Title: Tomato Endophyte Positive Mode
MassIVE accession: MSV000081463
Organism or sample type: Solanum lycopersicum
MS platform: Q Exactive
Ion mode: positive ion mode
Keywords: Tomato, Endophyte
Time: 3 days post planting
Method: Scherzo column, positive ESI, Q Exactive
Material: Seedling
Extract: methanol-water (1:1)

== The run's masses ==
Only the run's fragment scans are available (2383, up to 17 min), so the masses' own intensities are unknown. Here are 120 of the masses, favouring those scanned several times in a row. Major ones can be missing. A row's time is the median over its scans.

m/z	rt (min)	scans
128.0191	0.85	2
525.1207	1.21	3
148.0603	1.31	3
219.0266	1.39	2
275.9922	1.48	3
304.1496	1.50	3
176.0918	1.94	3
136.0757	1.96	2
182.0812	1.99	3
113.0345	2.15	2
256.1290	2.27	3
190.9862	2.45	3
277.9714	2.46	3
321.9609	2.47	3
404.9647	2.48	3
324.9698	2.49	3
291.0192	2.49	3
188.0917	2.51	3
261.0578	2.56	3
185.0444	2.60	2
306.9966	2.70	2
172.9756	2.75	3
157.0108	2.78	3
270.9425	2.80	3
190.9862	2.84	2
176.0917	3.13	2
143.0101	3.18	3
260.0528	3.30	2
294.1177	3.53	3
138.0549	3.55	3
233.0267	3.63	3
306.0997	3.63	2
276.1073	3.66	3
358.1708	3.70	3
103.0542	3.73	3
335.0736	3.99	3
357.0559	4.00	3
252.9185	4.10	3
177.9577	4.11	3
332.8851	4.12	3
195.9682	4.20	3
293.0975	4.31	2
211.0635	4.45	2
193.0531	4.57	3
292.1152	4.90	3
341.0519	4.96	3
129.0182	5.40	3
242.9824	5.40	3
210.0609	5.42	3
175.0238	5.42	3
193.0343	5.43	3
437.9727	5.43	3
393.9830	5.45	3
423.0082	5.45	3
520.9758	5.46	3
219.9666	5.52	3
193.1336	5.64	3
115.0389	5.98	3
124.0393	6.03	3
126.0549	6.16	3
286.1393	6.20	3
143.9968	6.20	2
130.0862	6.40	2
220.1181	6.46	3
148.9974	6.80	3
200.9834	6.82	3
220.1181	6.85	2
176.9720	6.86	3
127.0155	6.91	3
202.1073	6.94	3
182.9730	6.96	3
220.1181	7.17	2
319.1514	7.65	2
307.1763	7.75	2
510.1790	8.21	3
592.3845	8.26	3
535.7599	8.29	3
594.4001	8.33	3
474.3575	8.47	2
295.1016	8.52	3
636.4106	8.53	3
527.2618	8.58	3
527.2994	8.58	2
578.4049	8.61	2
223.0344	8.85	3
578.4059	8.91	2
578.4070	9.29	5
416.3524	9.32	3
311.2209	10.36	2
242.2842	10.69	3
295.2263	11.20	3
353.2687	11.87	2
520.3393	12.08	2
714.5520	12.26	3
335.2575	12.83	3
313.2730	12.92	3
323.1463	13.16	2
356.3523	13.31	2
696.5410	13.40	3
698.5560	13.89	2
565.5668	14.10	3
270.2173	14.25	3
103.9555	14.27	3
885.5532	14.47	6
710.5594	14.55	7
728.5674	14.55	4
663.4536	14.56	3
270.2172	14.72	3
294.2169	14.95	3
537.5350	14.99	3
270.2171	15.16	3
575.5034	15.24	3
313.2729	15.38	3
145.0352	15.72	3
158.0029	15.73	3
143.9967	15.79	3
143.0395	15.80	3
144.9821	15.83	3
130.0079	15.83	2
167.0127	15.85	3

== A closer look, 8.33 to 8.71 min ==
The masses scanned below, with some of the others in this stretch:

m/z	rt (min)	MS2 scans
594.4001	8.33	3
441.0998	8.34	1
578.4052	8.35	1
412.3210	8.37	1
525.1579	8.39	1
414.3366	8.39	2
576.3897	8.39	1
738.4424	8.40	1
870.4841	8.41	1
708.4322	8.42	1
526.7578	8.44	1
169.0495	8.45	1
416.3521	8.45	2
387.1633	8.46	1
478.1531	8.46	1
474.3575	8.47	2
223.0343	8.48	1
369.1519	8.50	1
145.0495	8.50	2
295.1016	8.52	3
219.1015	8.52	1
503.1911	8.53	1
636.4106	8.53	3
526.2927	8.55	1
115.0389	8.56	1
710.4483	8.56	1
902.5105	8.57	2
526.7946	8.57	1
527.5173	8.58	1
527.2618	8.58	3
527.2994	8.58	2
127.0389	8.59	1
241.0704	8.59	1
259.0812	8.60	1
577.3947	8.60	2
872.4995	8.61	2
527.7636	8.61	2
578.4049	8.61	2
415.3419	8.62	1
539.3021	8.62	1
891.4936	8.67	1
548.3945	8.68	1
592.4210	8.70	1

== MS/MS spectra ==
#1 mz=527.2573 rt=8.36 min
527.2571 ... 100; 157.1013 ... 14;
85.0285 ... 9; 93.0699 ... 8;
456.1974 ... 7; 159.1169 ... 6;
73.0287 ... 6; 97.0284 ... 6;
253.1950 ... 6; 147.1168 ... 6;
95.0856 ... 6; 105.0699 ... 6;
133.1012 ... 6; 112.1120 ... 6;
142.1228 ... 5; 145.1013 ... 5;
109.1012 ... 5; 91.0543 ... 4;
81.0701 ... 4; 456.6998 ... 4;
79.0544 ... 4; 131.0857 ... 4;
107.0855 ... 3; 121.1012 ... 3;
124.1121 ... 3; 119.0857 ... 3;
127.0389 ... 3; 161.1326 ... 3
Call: Ranked ion formulas (unconfirmed): C29H39N2O5S+, score 0.19. Fragments with one fitting formula: 161.1326 C12H17+, 159.1169 C12H15+, 157.1013 C12H13+, 147.1168 C11H15+, 145.1013 C11H13+, 142.1228 C8H16NO+, 133.1012 C10H13+, 131.0857 C10H11+, 124.1121 C8H14N+, 121.1012 C9H13+, 119.0857 C9H11+, 112.1120 C7H14N+, 109.1012 C8H13+, 107.0855 C8H11+, 105.0699 C8H9+, 97.0284 C5H5O2+, 95.0856 C7H11+, 93.0699 C7H9+, 91.0543 C7H7+, 85.0285 C4H5O2+, 81.0701 C6H9+, 79.0544 C6H7+, 73.0287 C3H5O2+.

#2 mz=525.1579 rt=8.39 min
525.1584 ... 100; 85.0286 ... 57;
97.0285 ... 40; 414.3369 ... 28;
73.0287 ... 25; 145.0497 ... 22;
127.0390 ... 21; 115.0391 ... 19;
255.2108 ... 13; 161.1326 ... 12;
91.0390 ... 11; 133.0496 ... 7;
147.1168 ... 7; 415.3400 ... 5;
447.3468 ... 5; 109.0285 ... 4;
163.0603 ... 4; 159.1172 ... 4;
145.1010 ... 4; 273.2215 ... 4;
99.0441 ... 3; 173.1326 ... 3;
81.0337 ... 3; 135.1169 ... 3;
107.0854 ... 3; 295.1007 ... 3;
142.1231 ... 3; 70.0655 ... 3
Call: Fragments with one fitting formula: 173.1326 C13H17+, 161.1326 C12H17+, 159.1172 C12H15+, 147.1168 C11H15+, 145.1010 C11H13+, 135.1169 C10H15+, 127.0390 C6H7O3+, 115.0391 C5H7O3+, 109.0285 C6H5O2+, 107.0854 C8H11+, 99.0441 C5H7O2+, 97.0285 C5H5O2+, 91.0390 C3H7O3+, 85.0286 C4H5O2+, 81.0337 C5H5O+, 73.0287 C3H5O2+.

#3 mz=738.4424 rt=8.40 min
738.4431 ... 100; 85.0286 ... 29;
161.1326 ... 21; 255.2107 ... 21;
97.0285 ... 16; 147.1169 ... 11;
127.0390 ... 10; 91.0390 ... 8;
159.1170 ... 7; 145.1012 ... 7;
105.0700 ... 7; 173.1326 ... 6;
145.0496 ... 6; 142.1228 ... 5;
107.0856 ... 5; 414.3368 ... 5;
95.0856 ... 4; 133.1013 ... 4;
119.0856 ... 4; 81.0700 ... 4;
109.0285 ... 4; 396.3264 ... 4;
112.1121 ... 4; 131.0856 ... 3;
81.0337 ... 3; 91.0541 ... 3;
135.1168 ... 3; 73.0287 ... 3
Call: Likely formula C39H63NO12 ([M+H]+, ion C39H64NO12+). Estimated probability 0.77. Likely class: Steroids and steroid derivatives.
Annotated peaks:
- 73.0287 C3H5O2+
- 81.0337 C5H5O+
- 81.0700 C6H9+
- 85.0286 C4H5O2+
- 91.0390 C3H7O3+
- 91.0541 C7H7+
- 95.0856 C7H11+
- 97.0285 C5H5O2+
- 105.0700 C8H9+
- 107.0856 C8H11+
- 109.0285 C6H5O2+
- 112.1121 C7H14N+
- 119.0856 C9H11+
- 127.0390 C6H7O3+
- 131.0856 C10H11+
- 133.1013 C10H13+
- 135.1168 C10H15+
- 142.1228 C8H16NO+
- 145.0496 C6H9O4+
- 145.1012 C11H13+
- 147.1169 C11H15+
- 159.1170 C12H15+
- 161.1326 C12H17+
- 173.1326 C13H17+
- 255.2107 C19H27+
- 396.3264 C27H42NO+
- 414.3368 C27H44NO2+
- 738.4431 C39H64NO12+ (precursor)

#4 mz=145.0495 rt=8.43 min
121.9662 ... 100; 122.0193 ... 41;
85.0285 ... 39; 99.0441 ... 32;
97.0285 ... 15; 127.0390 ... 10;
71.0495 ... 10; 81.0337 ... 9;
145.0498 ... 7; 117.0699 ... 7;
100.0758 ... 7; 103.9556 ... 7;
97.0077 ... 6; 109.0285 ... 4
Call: Ion formula C6H9O4+; adduct and structure open. Some main peaks are unassigned, so the spectrum may be mixed.

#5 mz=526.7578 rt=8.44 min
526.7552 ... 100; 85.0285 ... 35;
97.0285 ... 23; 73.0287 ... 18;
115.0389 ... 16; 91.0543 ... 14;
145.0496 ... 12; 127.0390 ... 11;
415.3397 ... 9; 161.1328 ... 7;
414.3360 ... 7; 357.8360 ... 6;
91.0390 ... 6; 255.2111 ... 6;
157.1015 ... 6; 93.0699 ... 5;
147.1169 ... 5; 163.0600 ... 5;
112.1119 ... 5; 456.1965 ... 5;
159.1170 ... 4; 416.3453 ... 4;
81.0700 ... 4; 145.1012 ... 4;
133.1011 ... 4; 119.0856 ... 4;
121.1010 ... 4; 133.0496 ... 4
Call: Fragments with one fitting formula: 161.1328 C12H17+, 159.1170 C12H15+, 157.1015 C12H13+, 147.1169 C11H15+, 145.1012 C11H13+, 133.1011 C10H13+, 127.0390 C6H7O3+, 121.1010 C9H13+, 119.0856 C9H11+, 115.0389 C5H7O3+, 112.1119 C7H14N+, 97.0285 C5H5O2+, 93.0699 C7H9+, 91.0543 C7H7+, 91.0390 C3H7O3+, 85.0285 C4H5O2+, 81.0700 C6H9+, 73.0287 C3H5O2+.

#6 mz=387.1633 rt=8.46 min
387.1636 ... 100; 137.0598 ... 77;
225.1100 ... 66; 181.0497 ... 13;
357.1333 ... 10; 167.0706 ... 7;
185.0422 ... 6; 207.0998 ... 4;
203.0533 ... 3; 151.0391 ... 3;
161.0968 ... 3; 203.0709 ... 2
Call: Likely formula C16H28O9 ([M+Na]+, ion C16H28NaO9+). Estimated probability 0.87.
Annotated peaks:
- 137.0598 C8H9O2+
- 151.0391 C8H7O3+
- 167.0706 C9H11O3+
- 181.0497 C9H9O4+
- 185.0422 C6H10NaO5+
- 203.0533 C6H12NaO6+
- 207.0998 C10H16NaO3+
- 225.1100 C10H18NaO4+
- 387.1636 C16H28NaO9+ (precursor)

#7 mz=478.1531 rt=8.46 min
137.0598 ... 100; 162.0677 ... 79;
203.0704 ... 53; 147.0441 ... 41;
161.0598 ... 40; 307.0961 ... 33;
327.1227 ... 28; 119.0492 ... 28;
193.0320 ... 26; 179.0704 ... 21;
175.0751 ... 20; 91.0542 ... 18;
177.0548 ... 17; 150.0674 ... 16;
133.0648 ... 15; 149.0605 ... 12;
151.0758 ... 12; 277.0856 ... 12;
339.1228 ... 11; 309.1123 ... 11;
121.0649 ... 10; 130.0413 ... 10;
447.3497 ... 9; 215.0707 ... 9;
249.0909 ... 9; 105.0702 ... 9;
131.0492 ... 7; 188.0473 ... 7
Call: Probably not a sample metabolite as such: calcium adduct ion, CaC17H32N3O8S+. Estimated probability 0.52.

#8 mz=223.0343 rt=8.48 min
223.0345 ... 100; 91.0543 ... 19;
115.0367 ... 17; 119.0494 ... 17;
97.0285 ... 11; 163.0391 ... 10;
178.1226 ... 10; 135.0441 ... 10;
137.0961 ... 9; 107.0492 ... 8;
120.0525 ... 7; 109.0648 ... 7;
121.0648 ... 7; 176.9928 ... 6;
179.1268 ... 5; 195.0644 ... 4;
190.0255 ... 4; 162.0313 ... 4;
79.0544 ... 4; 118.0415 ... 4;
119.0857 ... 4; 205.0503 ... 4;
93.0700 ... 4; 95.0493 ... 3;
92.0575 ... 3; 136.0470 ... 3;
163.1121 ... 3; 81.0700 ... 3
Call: Tentative composition C5H13NaO6P+. A better scan would help confirm this.

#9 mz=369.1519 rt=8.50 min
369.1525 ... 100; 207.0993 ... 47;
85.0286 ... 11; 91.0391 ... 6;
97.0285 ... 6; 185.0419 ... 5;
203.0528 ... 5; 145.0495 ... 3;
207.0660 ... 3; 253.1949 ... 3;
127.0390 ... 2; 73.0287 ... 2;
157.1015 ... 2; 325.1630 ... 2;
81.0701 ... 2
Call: Tentative composition C16H26NaO8+. A better scan would help confirm this. Estimated probability 0.79.
Annotated peaks:
- 73.0287 C3H5O2+
- 85.0286 C4H5O2+
- 91.0391 C3H7O3+
- 97.0285 C5H5O2+
- 127.0390 C6H7O3+
- 145.0495 C6H9O4+
- 185.0419 C6H10NaO5+
- 203.0528 C6H12NaO6+
- 207.0993 C10H16NaO3+
- 369.1525 C16H26NaO8+ (precursor)

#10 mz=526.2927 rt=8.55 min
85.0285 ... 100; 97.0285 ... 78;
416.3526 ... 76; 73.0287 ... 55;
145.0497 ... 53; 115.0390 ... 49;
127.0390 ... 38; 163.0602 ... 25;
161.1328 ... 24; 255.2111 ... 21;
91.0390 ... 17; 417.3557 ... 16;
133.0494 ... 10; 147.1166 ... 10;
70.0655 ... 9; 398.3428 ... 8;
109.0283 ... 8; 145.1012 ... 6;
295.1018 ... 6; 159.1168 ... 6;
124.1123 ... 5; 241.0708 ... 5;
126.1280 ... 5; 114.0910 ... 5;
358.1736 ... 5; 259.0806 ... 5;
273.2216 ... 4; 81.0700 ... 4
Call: Fragments with one fitting formula: 161.1328 C12H17+, 159.1168 C12H15+, 147.1166 C11H15+, 145.1012 C11H13+, 127.0390 C6H7O3+, 126.1280 C8H16N+, 124.1123 C8H14N+, 115.0390 C5H7O3+, 97.0285 C5H5O2+, 91.0390 C3H7O3+, 85.0285 C4H5O2+, 73.0287 C3H5O2+, 70.0655 C4H8N+.

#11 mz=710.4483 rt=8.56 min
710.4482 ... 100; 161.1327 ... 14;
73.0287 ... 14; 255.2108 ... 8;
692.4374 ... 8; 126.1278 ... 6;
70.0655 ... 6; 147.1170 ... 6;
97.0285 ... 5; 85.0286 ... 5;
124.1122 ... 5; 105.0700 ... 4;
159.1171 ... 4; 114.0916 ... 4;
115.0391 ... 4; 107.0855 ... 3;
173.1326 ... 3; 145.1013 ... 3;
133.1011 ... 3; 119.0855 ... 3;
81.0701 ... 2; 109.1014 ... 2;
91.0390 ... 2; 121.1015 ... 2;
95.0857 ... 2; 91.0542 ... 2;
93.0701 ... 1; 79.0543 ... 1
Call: Tentatively CC1CCC2(NC1)OC1CC3C4CCC5CC(OC6OC(CO)C(OC7OCC(O)C(O)C7O)C(O)C6O)CCC5(C)C4CCC3(C)C1C2C or a related isomer (C38H63NO11, [M+H]+). Estimated probability 0.51. Likely class: Steroids and steroid derivatives.
Ranked candidates for C38H63NO11 [M+H]+:
- CC1CCC2(NC1)OC1CC3C4CCC5CC(OC6OC(CO)C(OC7OCC(O)C(O)C7O)C(O)C6O)CCC5(C)C4CCC3(C)C1C2C, p=0.33
- CC1CCC2(NC1)OC1CC3C4CCC5CC(OC6OC(CO)C(O)C(OC7OCC(O)C(O)C7O)C6O)CCC5(C)C4CCC3(C)C1C2C, p=0.04
- CC1CCC2(NC1)OC1CC3C4CCC5CC(OC6OC(COC7OCC(O)C(O)C7O)C(O)C(O)C6O)CCC5(C)C4CCC3(C)C1C2C, p=0.03
- something else, p=0.60
Annotated peaks:
- 70.0655 C4H8N+
- 73.0287 C3H5O2+
- 79.0543 C6H7+
- 81.0701 C6H9+
- 85.0286 C4H5O2+
- 91.0390 C3H7O3+
- 91.0542 C7H7+
- 93.0701 C7H9+
- 95.0857 C7H11+
- 97.0285 C5H5O2+
- 105.0700 C8H9+
- 107.0855 C8H11+
- 109.1014 C8H13+
- 114.0916 C6H12NO+
- 115.0391 C5H7O3+
- 119.0855 C9H11+
- 121.1015 C9H13+
- 124.1122 C8H14N+
- 126.1278 C8H16N+
- 133.1011 C10H13+
- 145.1013 C11H13+
- 147.1170 C11H15+
- 159.1171 C12H15+
- 161.1327 C12H17+
- 173.1326 C13H17+
- 255.2108 C19H27+
- 692.4374 C38H62NO10+ (H2O lost)
- 710.4482 C38H64NO11+ (precursor)

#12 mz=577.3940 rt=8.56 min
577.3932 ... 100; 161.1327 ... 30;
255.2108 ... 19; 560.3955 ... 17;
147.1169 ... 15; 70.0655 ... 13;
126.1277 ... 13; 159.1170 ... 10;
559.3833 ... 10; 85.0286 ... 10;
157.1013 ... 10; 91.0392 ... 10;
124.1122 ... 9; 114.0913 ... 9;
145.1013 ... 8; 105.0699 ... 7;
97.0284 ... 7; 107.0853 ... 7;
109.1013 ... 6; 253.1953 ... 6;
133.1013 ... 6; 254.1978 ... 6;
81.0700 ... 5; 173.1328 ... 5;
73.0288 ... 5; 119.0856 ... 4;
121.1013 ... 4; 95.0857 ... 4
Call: Likely formula C33H53NO7 ([M+H]+, ion C33H54NO7+). Estimated probability 0.84. Likely class: Steroids and steroid derivatives. The selected precursor is its M+1 isotope peak.

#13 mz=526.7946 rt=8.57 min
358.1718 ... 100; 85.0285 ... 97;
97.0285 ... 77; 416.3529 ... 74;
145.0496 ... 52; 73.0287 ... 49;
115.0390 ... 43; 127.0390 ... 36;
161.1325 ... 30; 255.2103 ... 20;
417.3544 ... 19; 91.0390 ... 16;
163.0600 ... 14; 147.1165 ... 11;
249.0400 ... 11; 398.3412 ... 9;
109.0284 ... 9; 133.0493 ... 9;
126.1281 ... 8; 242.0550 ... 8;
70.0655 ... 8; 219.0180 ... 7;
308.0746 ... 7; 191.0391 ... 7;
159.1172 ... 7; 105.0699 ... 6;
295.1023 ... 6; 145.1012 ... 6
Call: Fragments with one fitting formula: 161.1325 C12H17+, 159.1172 C12H15+, 147.1165 C11H15+, 145.1012 C11H13+, 127.0390 C6H7O3+, 126.1281 C8H16N+, 115.0390 C5H7O3+, 109.0284 C6H5O2+, 105.0699 C8H9+, 97.0285 C5H5O2+, 91.0390 C3H7O3+, 85.0285 C4H5O2+, 73.0287 C3H5O2+, 70.0655 C4H8N+.

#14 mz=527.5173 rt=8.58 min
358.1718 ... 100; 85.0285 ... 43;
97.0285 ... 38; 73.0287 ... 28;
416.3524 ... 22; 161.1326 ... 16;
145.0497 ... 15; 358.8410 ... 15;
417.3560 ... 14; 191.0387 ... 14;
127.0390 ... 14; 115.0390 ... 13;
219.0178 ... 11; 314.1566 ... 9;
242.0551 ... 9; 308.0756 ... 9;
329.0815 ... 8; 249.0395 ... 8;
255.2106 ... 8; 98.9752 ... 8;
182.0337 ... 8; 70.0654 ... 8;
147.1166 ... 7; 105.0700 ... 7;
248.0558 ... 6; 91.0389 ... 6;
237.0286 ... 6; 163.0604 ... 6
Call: Fragments with one fitting formula: 161.1326 C12H17+, 147.1166 C11H15+, 127.0390 C6H7O3+, 115.0390 C5H7O3+, 105.0700 C8H9+, 97.0285 C5H5O2+, 91.0389 C3H7O3+, 85.0285 C4H5O2+, 73.0287 C3H5O2+, 70.0654 C4H8N+.

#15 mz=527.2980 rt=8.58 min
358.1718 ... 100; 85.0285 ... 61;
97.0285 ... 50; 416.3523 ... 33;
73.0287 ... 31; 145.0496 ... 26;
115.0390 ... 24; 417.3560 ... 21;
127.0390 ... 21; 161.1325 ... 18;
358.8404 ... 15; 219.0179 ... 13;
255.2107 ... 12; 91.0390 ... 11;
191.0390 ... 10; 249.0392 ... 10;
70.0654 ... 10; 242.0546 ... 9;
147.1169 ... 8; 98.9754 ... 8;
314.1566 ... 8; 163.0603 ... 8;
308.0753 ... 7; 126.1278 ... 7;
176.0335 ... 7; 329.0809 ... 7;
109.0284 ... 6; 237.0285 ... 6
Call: Fragments with one fitting formula: 161.1325 C12H17+, 147.1169 C11H15+, 127.0390 C6H7O3+, 126.1278 C8H16N+, 115.0390 C5H7O3+, 109.0284 C6H5O2+, 97.0285 C5H5O2+, 91.0390 C3H7O3+, 85.0285 C4H5O2+, 73.0287 C3H5O2+, 70.0654 C4H8N+.

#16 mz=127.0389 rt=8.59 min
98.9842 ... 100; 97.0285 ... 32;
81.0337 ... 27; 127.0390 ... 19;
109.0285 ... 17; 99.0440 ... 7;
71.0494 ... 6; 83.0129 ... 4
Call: Ion formula C6H7O3+; adduct and structure open. May be an in-source fragment. Some main peaks are unassigned, so the spectrum may be mixed.

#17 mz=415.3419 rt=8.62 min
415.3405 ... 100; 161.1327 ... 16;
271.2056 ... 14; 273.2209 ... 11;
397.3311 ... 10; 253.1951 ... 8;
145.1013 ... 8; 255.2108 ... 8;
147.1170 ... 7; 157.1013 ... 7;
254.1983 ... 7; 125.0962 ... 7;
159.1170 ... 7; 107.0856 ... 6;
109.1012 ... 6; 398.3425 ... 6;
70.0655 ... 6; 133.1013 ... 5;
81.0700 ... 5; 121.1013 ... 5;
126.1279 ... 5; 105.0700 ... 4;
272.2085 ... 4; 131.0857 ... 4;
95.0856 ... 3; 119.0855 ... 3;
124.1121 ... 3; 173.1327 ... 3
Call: Tentative composition C27H44NO2+. The selected precursor is its M+1 isotope peak. Estimated probability 0.68.

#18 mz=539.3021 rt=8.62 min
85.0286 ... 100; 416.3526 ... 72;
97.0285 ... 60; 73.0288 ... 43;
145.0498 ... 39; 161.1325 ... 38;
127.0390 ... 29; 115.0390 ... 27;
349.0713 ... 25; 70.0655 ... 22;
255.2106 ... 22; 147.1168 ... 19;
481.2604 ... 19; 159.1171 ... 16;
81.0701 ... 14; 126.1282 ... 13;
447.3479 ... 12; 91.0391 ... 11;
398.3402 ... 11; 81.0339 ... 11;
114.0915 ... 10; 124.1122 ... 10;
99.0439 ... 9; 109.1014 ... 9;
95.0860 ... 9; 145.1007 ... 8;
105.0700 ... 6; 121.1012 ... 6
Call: Fragments with one fitting formula: 161.1325 C12H17+, 159.1171 C12H15+, 147.1168 C11H15+, 145.1007 C11H13+, 127.0390 C6H7O3+, 126.1282 C8H16N+, 124.1122 C8H14N+, 121.1012 C9H13+, 115.0390 C5H7O3+, 114.0915 C6H12NO+, 109.1014 C8H13+, 105.0700 C8H9+, 97.0285 C5H5O2+, 95.0860 C7H11+, 91.0391 C3H7O3+, 85.0286 C4H5O2+, 81.0701 C6H9+, 81.0339 C5H5O+, 73.0288 C3H5O2+, 70.0655 C4H8N+.

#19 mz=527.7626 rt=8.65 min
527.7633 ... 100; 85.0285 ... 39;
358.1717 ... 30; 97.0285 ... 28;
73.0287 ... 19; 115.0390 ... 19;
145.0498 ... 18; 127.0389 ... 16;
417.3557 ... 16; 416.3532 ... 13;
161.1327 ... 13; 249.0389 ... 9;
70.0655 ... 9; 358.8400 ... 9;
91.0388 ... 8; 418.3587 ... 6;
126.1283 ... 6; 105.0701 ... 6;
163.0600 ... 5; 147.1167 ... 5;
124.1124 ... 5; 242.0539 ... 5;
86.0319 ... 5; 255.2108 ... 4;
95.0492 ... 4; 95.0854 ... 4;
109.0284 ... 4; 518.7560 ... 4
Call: Fragments with one fitting formula: 161.1327 C12H17+, 147.1167 C11H15+, 126.1283 C8H16N+, 124.1124 C8H14N+, 115.0390 C5H7O3+, 109.0284 C6H5O2+, 105.0701 C8H9+, 97.0285 C5H5O2+, 95.0854 C7H11+, 95.0492 C6H7O+, 91.0388 C3H7O3+, 85.0285 C4H5O2+, 73.0287 C3H5O2+, 70.0655 C4H8N+.

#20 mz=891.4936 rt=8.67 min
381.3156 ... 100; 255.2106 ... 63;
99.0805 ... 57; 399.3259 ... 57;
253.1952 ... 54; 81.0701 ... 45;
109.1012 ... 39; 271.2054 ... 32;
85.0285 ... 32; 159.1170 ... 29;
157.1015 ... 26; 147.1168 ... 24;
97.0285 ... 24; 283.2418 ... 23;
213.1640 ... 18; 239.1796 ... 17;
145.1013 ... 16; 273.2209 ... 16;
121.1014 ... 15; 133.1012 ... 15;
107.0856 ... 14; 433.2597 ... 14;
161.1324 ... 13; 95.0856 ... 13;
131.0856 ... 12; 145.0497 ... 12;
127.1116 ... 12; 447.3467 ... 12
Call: Likely formula C44H74O18 ([M+H]+, ion C44H75O18+). Estimated probability 0.88. Likely class: Steroids and steroid derivatives.
Annotated peaks:
- 81.0701 C6H9+
- 85.0285 C4H5O2+
- 95.0856 C7H11+
- 97.0285 C5H5O2+
- 99.0805 C6H11O+
- 107.0856 C8H11+
- 109.1012 C8H13+
- 121.1014 C9H13+
- 127.1116 C8H15O+
- 131.0856 C10H11+
- 133.1012 C10H13+
- 145.0497 C6H9O4+
- 145.1013 C11H13+
- 147.1168 C11H15+
- 157.1015 C12H13+
- 159.1170 C12H15+
- 161.1324 C12H17+
- 213.1640 C16H21+
- 239.1796 C18H23+
- 253.1952 C19H25+
- 255.2106 C19H27+
- 271.2054 C19H27O+
- 273.2209 C19H29O+
- 283.2418 C21H31+
- 381.3156 C27H41O+
- 399.3259 C27H43O2+
- 433.2597 C25H37O6+
- 447.3467 C28H47O4+

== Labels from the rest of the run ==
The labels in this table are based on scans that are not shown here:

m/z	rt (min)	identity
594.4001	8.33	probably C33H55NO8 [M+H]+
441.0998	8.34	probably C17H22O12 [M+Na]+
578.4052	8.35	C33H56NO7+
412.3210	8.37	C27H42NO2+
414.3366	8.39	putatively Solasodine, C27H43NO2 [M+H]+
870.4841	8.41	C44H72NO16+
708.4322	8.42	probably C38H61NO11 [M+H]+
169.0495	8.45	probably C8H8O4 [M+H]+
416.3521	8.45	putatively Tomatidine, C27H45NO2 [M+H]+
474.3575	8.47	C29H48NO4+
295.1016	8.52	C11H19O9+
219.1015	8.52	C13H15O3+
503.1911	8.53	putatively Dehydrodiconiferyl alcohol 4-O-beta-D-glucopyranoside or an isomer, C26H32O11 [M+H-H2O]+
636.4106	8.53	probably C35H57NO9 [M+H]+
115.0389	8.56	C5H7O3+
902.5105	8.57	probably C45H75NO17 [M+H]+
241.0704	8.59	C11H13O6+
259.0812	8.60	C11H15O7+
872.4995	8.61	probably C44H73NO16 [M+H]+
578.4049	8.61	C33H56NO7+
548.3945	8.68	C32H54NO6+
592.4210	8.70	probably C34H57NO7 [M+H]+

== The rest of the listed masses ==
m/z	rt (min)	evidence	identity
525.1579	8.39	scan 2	unknown
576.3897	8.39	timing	probably [M+H-H2O]+ of the molecule that gives 594.4001 (C33H55NO8)
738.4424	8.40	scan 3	probably C39H63NO12 [M+H]+
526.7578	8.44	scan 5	unknown
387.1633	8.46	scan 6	probably C16H28O9 [M+Na]+
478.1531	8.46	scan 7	probably a calcium adduct ion
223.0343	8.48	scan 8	tentatively C5H13NaO6P+
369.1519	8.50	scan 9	tentatively C16H26NaO8+
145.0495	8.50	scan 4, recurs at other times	probably C6H9O4+ (the spectrum may be mixed) (perhaps background, or a peak's tail)
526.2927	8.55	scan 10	unknown
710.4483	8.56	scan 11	tentatively CC1CCC2(NC1)OC1CC3C4CCC5CC(OC6OC(CO)C(OC7OCC(O)C(O)C7O)C(O)C6O)CCC5(C)C4CCC3(C)C1C2C or an isomer, C38H63NO11 [M+H]+
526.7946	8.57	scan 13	unknown
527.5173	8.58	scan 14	unknown
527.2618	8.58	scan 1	unknown
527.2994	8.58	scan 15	unknown
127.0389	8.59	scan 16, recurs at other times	probably C6H7O3+ (the spectrum may be mixed) (perhaps background, or a peak's tail)
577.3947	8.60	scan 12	perhaps an isotope peak of C33H54NO7+
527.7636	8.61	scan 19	unknown
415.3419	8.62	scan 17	perhaps an isotope peak of C27H44NO2+
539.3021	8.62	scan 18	unknown
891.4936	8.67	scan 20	probably C44H74O18 [M+H]+

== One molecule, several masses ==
- At 8.33 min, 2 masses probably come from one molecule, C33H55NO8: 594.4001 [M+H]+ and 576.3897 [M+H-H2O]+.